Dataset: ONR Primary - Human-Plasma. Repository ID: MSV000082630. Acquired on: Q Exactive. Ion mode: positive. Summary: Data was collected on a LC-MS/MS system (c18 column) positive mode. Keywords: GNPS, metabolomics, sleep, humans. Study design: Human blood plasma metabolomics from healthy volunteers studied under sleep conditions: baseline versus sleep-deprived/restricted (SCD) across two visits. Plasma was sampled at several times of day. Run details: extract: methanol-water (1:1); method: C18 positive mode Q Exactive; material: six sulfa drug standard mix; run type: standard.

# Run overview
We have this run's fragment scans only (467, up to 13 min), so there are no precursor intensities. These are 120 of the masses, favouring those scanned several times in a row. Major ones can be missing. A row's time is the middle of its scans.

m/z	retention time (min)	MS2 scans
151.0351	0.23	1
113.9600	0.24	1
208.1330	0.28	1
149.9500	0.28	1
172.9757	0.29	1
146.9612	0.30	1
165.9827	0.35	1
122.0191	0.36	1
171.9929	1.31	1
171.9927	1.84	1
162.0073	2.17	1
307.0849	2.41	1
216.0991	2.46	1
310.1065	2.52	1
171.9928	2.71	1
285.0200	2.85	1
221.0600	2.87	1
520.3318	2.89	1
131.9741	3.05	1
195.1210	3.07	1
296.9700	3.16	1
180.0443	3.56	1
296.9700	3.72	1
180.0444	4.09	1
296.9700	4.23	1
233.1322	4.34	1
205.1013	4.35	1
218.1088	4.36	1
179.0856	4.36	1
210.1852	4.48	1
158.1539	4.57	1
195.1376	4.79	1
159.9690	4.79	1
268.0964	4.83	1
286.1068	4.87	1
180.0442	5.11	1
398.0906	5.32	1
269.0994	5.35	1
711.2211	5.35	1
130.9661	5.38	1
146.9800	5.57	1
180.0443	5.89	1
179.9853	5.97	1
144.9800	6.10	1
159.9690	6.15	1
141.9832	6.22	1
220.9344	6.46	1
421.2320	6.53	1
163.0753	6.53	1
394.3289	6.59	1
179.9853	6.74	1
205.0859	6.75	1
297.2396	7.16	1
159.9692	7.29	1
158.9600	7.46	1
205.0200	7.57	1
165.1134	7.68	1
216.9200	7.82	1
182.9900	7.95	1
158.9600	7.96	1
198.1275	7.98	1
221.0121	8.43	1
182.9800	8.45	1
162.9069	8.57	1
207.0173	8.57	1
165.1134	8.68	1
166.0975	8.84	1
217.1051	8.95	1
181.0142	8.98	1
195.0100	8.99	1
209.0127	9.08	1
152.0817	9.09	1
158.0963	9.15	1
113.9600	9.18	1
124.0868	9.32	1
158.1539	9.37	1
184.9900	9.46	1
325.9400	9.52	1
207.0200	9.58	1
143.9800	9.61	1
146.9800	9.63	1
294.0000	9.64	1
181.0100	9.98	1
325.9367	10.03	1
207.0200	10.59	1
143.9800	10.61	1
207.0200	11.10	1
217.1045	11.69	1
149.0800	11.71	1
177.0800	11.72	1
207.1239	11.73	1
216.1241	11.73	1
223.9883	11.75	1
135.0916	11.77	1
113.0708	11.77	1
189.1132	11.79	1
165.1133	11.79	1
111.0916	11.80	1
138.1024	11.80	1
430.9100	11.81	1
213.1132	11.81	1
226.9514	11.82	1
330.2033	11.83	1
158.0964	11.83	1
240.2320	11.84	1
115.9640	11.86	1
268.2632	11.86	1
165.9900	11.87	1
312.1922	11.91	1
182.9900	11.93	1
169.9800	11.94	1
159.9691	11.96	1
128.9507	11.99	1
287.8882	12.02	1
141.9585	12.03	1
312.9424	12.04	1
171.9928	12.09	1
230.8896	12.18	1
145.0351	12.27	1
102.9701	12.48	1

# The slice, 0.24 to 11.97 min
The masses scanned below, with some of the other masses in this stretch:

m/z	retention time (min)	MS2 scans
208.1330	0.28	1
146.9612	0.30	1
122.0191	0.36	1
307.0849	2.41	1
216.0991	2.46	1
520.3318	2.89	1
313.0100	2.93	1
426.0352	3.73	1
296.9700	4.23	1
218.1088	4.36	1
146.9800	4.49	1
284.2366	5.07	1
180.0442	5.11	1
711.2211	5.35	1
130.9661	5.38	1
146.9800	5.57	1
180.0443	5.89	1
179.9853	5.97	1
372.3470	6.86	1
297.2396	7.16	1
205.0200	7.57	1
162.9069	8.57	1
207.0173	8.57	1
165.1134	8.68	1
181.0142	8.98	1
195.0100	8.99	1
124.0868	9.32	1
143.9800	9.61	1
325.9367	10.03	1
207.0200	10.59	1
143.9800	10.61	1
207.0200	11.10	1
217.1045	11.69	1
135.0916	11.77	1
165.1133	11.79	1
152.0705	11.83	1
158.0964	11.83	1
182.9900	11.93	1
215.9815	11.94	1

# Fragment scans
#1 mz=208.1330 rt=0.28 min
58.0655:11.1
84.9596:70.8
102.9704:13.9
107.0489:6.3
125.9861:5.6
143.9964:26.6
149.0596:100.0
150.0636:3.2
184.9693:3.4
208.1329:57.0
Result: The ion is C12H18NO2+.

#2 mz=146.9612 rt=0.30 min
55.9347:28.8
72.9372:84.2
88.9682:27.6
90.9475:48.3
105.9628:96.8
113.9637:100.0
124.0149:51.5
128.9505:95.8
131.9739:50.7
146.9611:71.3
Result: Reads as inorganic or metal-containing ion. (p = 0.80)

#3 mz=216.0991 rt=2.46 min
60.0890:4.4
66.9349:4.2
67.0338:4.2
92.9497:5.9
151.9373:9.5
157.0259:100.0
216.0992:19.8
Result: Likely formula C11H15NO2 ([M+Na]+, ion C11H15NNaO2+). This scan alone may not settle the call. (p = 0.78).
Peak formulas, by exact mass: 157.0259 C8H6NaO2+ (C3H9N lost) | 216.0992 C11H15NNaO2+ (precursor)

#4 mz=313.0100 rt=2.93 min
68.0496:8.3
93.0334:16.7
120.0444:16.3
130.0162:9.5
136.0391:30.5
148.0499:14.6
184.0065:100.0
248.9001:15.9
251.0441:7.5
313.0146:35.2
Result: No confident match or formula.

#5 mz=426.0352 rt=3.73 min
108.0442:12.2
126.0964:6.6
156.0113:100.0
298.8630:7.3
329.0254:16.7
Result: Likely formula C15H15N5O4S3 ([M+H]+, ion C15H16N5O4S3+). This scan alone may not settle the call. (p = 0.84).
Chance of each structure for C15H15N5O4S3 [M+H]+: Cc1nnc(NS(=O)(=O)c2ccc(NS(=O)(=O)c3ccc(N)cc3)cc2)s1 (in silico) 0.18 | other 0.82
Peak formulas, by exact mass: 108.0442 C6H6NO+ | 156.0113 C6H6NO2S+ | 329.0254 C10H11N5O4S2+•

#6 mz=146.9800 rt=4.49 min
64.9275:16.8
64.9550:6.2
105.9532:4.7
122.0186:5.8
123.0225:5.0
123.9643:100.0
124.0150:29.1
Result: Reads as inorganic or metal-containing ion. This scan alone may not settle the call. (p = 0.73)

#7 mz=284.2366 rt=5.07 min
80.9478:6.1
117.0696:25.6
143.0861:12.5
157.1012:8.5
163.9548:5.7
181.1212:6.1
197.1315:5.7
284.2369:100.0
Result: The ion is C20H30N+. (p = 0.98).
Peak formulas, by exact mass: 117.0696 C9H9+ | 143.0861 C11H11+ | 157.1012 C12H13+ | 197.1315 C15H17+ (C5H13N lost) | 284.2369 C20H30N+ (precursor)

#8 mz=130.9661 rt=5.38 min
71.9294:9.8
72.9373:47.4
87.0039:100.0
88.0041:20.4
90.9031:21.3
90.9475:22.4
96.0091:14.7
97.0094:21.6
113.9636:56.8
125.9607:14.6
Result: Reads as inorganic or metal-containing ion. (p = 0.80)

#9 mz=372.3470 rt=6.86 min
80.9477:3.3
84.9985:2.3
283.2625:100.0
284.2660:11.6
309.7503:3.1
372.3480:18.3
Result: The ion is C22H46NO3+. (p = 0.98).
Peak formulas, by exact mass: 283.2625 C18H35O2+ (C4H11NO lost) | 372.3480 C22H46NO3+ (precursor)

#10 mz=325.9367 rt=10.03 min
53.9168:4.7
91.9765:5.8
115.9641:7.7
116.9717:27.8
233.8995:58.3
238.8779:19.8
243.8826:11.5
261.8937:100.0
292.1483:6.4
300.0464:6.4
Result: Reads as inorganic or metal-containing ion. (p = 0.80)

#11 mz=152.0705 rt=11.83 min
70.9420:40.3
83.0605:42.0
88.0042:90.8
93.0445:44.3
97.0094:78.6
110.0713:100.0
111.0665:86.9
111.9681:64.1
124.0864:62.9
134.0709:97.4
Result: Best ion formula, uncertain: C8H10NO2+.

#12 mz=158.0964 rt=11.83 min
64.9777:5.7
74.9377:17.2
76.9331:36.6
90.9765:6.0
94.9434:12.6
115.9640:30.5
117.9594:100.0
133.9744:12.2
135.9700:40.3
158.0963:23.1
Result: Reads as inorganic or metal-containing ion. (p = 0.80)

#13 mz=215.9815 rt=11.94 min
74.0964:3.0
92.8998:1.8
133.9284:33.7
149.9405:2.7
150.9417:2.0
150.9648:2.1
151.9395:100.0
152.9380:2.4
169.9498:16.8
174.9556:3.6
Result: Reads as inorganic or metal-containing ion. (p = 0.80)

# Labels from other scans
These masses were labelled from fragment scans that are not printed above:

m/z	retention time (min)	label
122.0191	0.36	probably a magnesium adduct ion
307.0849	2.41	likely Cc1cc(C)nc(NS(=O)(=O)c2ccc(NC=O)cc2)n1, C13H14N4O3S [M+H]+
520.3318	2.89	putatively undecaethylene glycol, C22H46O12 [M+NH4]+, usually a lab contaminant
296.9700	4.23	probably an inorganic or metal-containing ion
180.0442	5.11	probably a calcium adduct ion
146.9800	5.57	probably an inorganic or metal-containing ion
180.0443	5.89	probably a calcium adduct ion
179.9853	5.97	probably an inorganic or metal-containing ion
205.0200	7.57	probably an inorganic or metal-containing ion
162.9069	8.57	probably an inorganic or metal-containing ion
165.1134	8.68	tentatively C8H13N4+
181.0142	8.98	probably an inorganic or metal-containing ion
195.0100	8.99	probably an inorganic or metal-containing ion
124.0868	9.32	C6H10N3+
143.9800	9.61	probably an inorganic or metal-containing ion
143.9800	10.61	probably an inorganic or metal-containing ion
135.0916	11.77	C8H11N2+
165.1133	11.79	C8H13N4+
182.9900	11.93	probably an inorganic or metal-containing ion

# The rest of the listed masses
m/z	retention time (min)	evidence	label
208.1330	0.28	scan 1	probably C12H18NO2+
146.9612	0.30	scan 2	probably an inorganic or metal-containing ion
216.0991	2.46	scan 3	probably C11H15NO2 [M+Na]+
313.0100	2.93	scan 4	unassigned
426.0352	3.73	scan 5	probably C15H15N5O4S3 [M+H]+
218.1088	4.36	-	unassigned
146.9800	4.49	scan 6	probably an inorganic or metal-containing ion
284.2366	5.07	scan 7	C20H30N+
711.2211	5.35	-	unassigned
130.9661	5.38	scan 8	probably an inorganic or metal-containing ion
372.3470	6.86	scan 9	C22H46NO3+
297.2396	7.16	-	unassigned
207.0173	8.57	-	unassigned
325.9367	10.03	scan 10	probably an inorganic or metal-containing ion
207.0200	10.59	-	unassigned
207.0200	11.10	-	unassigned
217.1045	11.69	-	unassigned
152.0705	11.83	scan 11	tentatively C8H10NO2+
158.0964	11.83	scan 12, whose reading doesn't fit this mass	unassigned
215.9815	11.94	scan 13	probably an inorganic or metal-containing ion